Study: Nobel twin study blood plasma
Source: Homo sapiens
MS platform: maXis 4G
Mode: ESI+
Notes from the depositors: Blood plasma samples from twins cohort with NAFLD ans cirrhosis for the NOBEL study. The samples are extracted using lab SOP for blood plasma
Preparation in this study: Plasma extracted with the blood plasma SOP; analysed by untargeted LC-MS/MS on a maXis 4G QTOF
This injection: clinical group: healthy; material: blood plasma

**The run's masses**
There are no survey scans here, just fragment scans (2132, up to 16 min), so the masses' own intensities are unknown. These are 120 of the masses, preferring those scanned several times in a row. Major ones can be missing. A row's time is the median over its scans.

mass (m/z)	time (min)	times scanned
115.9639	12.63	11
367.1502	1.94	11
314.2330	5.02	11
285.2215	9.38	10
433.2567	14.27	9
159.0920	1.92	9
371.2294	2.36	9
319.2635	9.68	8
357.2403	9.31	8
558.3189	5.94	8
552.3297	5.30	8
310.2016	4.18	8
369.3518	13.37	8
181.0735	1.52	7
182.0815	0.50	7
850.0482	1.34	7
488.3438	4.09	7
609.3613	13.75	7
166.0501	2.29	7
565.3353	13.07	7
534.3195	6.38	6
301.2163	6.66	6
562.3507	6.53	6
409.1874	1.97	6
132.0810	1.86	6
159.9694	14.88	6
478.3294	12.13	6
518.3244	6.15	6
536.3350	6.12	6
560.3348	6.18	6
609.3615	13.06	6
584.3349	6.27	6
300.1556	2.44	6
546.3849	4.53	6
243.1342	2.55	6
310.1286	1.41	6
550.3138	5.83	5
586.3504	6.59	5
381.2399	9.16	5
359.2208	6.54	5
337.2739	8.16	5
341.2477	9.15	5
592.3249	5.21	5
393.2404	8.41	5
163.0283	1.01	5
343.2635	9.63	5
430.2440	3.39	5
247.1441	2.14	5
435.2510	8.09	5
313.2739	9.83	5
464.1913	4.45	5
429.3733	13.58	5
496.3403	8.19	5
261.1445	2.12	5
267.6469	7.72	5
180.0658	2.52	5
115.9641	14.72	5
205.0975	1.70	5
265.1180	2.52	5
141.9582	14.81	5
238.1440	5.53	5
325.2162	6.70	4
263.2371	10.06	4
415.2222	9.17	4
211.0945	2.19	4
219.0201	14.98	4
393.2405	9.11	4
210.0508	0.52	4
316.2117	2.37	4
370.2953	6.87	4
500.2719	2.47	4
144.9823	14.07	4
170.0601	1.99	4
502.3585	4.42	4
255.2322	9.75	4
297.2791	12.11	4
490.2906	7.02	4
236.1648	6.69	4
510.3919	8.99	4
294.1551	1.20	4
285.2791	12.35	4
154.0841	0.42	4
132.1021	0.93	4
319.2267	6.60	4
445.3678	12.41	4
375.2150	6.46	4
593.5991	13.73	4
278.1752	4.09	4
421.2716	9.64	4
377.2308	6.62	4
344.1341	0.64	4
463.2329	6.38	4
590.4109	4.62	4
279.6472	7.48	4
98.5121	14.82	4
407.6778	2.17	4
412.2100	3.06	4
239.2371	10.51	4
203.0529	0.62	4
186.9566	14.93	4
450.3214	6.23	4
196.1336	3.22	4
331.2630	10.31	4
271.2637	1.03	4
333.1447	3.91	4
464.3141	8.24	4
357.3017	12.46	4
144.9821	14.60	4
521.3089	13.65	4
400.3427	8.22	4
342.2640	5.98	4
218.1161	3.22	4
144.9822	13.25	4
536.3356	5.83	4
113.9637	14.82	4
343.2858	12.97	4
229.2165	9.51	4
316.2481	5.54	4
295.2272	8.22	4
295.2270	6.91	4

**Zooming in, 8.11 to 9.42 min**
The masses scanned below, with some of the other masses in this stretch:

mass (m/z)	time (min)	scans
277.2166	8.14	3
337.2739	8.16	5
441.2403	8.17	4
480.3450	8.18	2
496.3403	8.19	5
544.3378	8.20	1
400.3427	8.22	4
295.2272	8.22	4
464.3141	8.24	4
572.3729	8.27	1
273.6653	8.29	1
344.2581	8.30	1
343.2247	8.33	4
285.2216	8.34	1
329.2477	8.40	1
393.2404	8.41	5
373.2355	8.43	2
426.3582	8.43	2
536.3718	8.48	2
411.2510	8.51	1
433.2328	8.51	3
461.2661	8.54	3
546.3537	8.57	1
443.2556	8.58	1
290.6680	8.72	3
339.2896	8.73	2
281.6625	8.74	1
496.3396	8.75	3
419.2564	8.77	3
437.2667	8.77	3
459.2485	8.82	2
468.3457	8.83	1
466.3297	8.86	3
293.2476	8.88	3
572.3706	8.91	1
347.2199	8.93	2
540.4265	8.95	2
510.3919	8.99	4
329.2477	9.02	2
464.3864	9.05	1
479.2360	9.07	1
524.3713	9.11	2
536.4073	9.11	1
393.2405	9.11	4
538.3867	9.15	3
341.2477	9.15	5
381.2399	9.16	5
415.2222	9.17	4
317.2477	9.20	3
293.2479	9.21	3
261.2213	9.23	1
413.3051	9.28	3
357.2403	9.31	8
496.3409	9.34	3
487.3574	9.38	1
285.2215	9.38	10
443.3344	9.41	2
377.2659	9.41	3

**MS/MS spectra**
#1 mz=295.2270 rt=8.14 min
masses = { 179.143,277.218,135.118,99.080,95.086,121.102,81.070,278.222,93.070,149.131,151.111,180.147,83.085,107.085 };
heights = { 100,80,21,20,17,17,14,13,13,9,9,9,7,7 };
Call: [M+H]+ of FA 18:3;O, C18H30O3; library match, given at the level the spectrum supports.
Annotated peaks: 179.143 = C12H19O+ (C6H12O2 lost); 151.111 = C10H15O+ (C8H16O2 lost); 121.102 = C9H13+ (C9H18O3 lost); 107.085 = C8H11+ (C10H20O3 lost); 99.080 = C6H11O+ (C12H20O2 lost); 95.086 = C7H11+; 93.070 = C7H9+; 83.085 = C6H11+; 81.070 = C6H9+

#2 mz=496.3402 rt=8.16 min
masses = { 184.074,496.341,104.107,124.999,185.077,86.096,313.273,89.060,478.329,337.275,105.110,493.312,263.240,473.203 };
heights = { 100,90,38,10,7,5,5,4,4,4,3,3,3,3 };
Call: Level 3: LPC 16:0 | C24H50NO7P | [M+H]+.
Annotated peaks: 496.341 = C24H51NO7P+ precursor; 313.273 = C19H37O3+ (C5H14NO4P lost); 184.074 = C5H15NO4P+; 124.999 = C2H6O4P+; 104.107 = C5H14NO+; 86.096 = C5H12N+

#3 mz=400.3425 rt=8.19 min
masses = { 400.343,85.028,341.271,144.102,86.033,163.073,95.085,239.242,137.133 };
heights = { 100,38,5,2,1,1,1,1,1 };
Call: Fragments are those of a acylcarnitine. Mass fits CAR 16:0, C23H45NO4, as [M+H]+.
Annotated peaks: 400.343 = C23H46NO4+ precursor; 144.102 = C7H14NO2+; 85.028 = C4H5O2+

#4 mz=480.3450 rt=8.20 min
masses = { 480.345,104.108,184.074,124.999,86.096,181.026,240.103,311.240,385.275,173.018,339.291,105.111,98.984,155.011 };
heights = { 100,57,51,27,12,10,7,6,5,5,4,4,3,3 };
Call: Likely formula C24H50NO6P ([M+H]+, ion C24H51NO6P+). Class: Glycerophospholipids.
Annotated peaks: 480.345 = C24H51NO6P+ precursor; 184.074 = C5H15NO4P+; 181.026 = C5H10O5P+; 155.011 = C3H8O5P+; 124.999 = C2H6O4P+; 104.108 = C5H14NO+; 98.984 = H4O4P+; 86.096 = C5H12N+

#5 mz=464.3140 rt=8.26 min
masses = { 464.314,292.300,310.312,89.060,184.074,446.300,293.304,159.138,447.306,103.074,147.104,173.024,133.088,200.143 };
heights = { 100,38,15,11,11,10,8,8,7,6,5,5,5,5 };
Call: Tentatively the lipid LPE O-18:2 (C23H46NO6P, [M+H]+).
Annotated peaks: 464.314 = C23H47NO6P+ precursor; 292.300 = C20H38N+ (C3H9O6P lost); 200.143 = C14H18N+; 159.138 = C9H19O2+; 147.104 = C10H13N+•

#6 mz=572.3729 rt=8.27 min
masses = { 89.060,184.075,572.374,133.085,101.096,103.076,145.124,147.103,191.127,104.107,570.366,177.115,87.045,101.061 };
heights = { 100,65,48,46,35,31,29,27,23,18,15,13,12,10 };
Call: lysophosphatidylcholine; LPC 22:4; C30H54NO7P; [M+H]+.
Annotated peaks: 572.374 = C30H55NO7P+ precursor; 191.127 = C9H19O4+; 104.107 = C5H14NO+; 103.076 = C5H11O2+; 101.096 = C6H13O+; 101.061 = C5H9O2+

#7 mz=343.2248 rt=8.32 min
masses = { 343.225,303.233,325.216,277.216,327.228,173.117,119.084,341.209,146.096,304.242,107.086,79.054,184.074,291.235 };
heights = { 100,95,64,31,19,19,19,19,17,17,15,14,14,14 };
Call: Likely formula C20H32O3 ([M+Na]+, ion C20H32NaO3+).

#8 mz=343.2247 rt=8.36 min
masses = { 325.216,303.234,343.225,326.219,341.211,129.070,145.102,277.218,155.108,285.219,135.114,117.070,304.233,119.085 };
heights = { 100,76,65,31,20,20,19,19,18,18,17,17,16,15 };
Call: Likely formula C20H32O3 ([M+Na]+, ion C20H32NaO3+).

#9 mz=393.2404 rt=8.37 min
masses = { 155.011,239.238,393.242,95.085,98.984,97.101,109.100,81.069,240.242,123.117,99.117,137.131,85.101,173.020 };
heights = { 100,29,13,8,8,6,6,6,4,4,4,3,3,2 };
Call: Ion formula probably C19H38O6P+.
Annotated peaks: 393.242 = C19H38O6P+ precursor; 155.011 = C3H8O5P+; 123.117 = C9H15+; 98.984 = H4O4P+; 97.101 = C7H13+; 95.085 = C7H11+; 81.069 = C6H9+
Ranked candidates for C19H37O6P [M+H]+: CPA(16:0/0:0), CCCCCCCCCCCCCCCC(=O)OCC1COP(=O)(O)O1: 0.44; not listed: 0.56

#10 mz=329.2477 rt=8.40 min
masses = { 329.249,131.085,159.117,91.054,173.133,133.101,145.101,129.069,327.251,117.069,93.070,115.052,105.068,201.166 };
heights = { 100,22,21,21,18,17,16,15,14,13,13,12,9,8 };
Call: The ion is C22H33O2+.
Annotated peaks: 329.249 = C22H33O2+ precursor; 173.133 = C13H17+ (C9H16O2 lost); 159.117 = C12H15+ (C10H18O2 lost); 145.101 = C11H13+ (C11H20O2 lost); 133.101 = C10H13+ (C12H20O2 lost); 131.085 = C10H11+ (C12H22O2 lost); 129.069 = C10H9+; 117.069 = C9H9+; 93.070 = C7H9+; 91.054 = C7H7+

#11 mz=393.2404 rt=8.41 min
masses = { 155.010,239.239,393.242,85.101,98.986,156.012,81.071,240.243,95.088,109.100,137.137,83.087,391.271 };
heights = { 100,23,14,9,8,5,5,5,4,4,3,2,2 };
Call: Ion formula probably C19H38O6P+. A better scan would help confirm this.
Annotated peaks: 393.242 = C19H38O6P+ precursor; 155.010 = C3H8O5P+; 85.101 = C6H13+

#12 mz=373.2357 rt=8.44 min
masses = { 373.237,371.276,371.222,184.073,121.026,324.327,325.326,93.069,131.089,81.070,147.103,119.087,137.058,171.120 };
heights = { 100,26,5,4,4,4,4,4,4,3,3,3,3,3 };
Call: Ion formula probably C21H34NaO4+. A better scan would help confirm this.

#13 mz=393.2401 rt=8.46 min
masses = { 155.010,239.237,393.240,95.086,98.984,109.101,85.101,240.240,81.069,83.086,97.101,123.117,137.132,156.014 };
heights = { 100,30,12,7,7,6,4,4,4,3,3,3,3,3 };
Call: Ion formula probably C19H38O6P+.
Annotated peaks: 393.240 = C19H38O6P+ precursor; 239.237 = C16H31O+ (C3H7O5P lost); 155.010 = C3H8O5P+; 109.101 = C8H13+; 98.984 = H4O4P+; 95.086 = C7H11+; 85.101 = C6H13+
Ranked candidates for C19H37O6P [M+H]+: CPA(16:0/0:0), CCCCCCCCCCCCCCCC(=O)OCC1COP(=O)(O)O1: 0.44; not listed: 0.56

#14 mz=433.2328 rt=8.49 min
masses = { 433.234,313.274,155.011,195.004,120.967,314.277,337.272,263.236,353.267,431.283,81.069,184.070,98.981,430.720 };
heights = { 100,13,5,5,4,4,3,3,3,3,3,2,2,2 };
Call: The ion is C19H39NaO7P+.

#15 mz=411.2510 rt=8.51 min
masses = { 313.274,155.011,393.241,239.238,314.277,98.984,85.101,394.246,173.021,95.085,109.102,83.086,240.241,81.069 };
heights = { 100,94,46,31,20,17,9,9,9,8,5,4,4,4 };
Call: Probably LPA 16:0, C19H39O7P, as [M+H]+.
Annotated peaks: 393.241 = C19H38O6P+ (H2O lost); 313.274 = C19H37O3+ (H3PO4 lost); 239.238 = C16H31O+ (C3H9O6P lost); 173.021 = C3H10O6P+; 155.011 = C3H8O5P+; 109.102 = C8H13+; 98.984 = H4O4P+; 95.085 = C7H11+; 85.101 = C6H13+; 83.086 = C6H11+

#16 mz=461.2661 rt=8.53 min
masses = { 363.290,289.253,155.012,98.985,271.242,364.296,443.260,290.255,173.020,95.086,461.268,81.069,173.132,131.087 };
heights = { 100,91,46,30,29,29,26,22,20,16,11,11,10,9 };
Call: Likely formula C23H41O7P ([M+H]+, ion C23H42O7P+).
Annotated peaks: 461.268 = C23H42O7P+ precursor; 363.290 = C23H39O3+ (H3PO4 lost); 289.253 = C20H33O+ (C3H9O6P lost); 271.242 = C20H31+; 173.132 = C13H17+; 173.020 = C3H10O6P+; 98.985 = H4O4P+; 95.086 = C7H11+; 81.069 = C6H9+

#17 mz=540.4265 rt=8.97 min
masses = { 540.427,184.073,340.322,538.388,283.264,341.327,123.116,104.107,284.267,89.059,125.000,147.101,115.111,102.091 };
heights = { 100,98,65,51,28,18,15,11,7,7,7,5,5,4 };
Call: Small ions: 115.111 C7H15O+, 104.107 C5H14NO+.

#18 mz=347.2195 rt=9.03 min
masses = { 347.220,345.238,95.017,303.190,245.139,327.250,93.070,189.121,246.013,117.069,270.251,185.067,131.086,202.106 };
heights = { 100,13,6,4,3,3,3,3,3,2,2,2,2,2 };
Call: Ion formula probably C19H32NaO4+. Another ion of the same compound would help confirm this.

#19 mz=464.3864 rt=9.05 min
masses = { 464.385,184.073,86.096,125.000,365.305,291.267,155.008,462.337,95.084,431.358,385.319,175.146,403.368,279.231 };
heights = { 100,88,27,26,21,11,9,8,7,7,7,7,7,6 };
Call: Ion formula probably C25H55NO4P+.
Annotated peaks: 464.385 = C25H55NO4P+ precursor; 184.073 = C5H15NO4P+; 125.000 = C2H6O4P+; 86.096 = C5H12N+

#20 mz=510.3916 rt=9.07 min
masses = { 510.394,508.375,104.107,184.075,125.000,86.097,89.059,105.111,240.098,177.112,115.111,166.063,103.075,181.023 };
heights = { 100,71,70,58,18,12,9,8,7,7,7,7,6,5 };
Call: The ion is C26H57NO6P+.

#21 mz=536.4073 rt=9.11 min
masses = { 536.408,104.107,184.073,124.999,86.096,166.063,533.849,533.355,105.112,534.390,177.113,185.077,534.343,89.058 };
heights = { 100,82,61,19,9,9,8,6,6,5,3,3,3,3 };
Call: Tentatively the lipid LPC O-20:1 (C28H58NO6P, [M+H]+).
Annotated peaks: 536.408 = C28H59NO6P+ precursor; 184.073 = C5H15NO4P+; 166.063 = C5H13NO3P+; 124.999 = C2H6O4P+; 104.107 = C5H14NO+; 86.096 = C5H12N+

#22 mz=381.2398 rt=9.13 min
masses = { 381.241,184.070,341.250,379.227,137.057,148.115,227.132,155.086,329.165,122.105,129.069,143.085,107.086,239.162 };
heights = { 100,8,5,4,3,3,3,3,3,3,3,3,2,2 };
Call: Small ions: 155.086 C12H11+.

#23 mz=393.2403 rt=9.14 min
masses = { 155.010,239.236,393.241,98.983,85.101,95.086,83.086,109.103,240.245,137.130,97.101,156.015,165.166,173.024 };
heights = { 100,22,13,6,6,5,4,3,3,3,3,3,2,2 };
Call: Ion formula probably C19H38O6P+.
Annotated peaks: 393.241 = C19H38O6P+ precursor; 155.010 = C3H8O5P+; 95.086 = C7H11+; 85.101 = C6H13+
Ranked candidates for C19H37O6P [M+H]+: CPA(16:0/0:0), CCCCCCCCCCCCCCCC(=O)OCC1COP(=O)(O)O1: 0.44; not listed: 0.56

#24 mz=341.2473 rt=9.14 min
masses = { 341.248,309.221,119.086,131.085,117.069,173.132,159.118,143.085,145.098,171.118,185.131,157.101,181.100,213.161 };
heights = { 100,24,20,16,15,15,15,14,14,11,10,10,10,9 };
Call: The ion is C23H33O2+. A better scan would help confirm this.

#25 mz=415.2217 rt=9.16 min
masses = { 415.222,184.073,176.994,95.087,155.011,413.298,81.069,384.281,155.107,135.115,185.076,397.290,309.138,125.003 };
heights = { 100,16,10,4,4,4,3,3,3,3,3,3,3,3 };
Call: Small ions: 155.107 C9H15O2+.

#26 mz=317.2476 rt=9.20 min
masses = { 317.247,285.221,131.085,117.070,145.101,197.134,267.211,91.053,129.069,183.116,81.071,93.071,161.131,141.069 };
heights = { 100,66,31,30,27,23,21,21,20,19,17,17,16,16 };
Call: Likely formula C21H32O2 ([M+H]+, ion C21H33O2+).
Annotated peaks: 317.247 = C21H33O2+ precursor; 285.221 = C20H29O+ (CH4O lost); 267.211 = C20H27+; 145.101 = C11H13+ (C10H20O2 lost); 141.069 = C11H9+; 131.085 = C10H11+ (C11H22O2 lost); 129.069 = C10H9+ (C11H24O2 lost); 117.070 = C9H9+; 93.071 = C7H9+; 91.053 = C7H7+

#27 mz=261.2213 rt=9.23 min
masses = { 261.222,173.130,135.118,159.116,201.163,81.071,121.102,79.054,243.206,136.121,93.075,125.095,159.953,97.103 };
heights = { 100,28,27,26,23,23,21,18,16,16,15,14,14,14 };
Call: The ion is C18H29O+.

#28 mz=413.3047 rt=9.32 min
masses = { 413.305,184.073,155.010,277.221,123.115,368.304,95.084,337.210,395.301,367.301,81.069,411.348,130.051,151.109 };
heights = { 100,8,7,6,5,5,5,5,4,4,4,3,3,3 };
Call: No confident match or formula.

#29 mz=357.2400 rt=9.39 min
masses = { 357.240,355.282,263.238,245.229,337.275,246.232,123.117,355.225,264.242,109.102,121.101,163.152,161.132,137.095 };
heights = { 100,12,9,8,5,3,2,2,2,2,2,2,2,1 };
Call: Ion formula probably C21H34NaO3+. A better scan would help confirm this.

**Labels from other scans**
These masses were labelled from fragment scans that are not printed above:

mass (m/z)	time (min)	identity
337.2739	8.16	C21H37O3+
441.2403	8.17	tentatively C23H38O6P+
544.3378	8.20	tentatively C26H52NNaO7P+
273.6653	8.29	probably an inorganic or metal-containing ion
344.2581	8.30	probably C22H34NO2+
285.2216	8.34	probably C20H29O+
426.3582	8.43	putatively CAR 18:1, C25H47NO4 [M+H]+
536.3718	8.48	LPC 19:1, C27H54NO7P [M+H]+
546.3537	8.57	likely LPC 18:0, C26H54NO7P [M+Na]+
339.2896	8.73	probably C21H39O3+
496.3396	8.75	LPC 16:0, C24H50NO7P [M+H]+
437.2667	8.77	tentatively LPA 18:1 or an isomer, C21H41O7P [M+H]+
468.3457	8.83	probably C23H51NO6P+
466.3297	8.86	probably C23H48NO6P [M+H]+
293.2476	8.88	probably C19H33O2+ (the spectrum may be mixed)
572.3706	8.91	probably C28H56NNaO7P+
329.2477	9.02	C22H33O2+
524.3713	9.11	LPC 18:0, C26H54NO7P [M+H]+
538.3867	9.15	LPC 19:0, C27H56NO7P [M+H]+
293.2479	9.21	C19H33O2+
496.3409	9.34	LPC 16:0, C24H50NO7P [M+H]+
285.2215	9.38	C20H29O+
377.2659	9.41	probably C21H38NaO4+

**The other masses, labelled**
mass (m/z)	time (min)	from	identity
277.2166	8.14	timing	probably [M+H-H2O]+ of the molecule that gives 295.2272 (putatively FA 18:3;O)
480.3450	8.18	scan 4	probably C24H50NO6P [M+H]+
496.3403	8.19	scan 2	LPC 16:0, C24H50NO7P [M+H]+
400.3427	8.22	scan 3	CAR 16:0, C23H45NO4 [M+H]+
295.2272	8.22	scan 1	putatively FA 18:3;O, C18H30O3 [M+H]+
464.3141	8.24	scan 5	tentatively LPE O-18:2, C23H46NO6P [M+H]+
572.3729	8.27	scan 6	LPC 22:4, C30H54NO7P [M+H]+
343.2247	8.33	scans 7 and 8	probably C20H32O3 [M+Na]+
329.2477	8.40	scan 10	C22H33O2+
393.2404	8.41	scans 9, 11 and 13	tentatively C19H38O6P+
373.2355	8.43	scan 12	tentatively C21H34NaO4+
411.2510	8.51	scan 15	likely LPA 16:0, C19H39O7P [M+H]+
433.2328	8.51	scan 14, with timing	probably [M+Na]+ of the molecule that gives 411.2510 (likely LPA 16:0)
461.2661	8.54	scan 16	probably C23H41O7P [M+H]+
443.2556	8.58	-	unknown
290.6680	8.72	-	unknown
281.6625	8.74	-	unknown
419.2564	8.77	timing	probably [M+H-H2O]+ of the molecule that gives 437.2667 (tentatively LPA 18:1 or an isomer)
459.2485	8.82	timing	probably [M+Na]+ of the molecule that gives 437.2667 (tentatively LPA 18:1 or an isomer)
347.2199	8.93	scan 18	tentatively C19H32NaO4+
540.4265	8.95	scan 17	unknown
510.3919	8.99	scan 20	probably C26H57NO6P+
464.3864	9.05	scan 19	tentatively C25H55NO4P+
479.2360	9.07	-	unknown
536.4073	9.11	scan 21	tentatively LPC O-20:1, C28H58NO6P [M+H]+
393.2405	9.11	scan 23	tentatively C19H38O6P+
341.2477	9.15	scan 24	probably C23H33O2+
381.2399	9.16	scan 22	unknown
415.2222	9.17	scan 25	unknown
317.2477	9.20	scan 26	probably C21H32O2 [M+H]+
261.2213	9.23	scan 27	probably C18H29O+
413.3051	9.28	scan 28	unknown
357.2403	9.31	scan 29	tentatively C21H34NaO3+
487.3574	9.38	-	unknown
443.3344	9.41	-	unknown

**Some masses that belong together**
- At 8.22 min, 2 masses probably come from one molecule, putatively FA 18:3;O (C18H30O3): 295.2272 [M+H]+ and 277.2166 [M+H-H2O]+.
- At 8.51 min, 2 masses probably come from one molecule, likely LPA 16:0 (C19H39O7P): 411.2510 [M+H]+ and 433.2328 [M+Na]+.
- At 8.77 min, 3 masses probably come from one molecule, tentatively LPA 18:1 or an isomer (C21H41O7P): 437.2667 [M+H]+, 459.2485 [M+Na]+ and 419.2564 [M+H-H2O]+.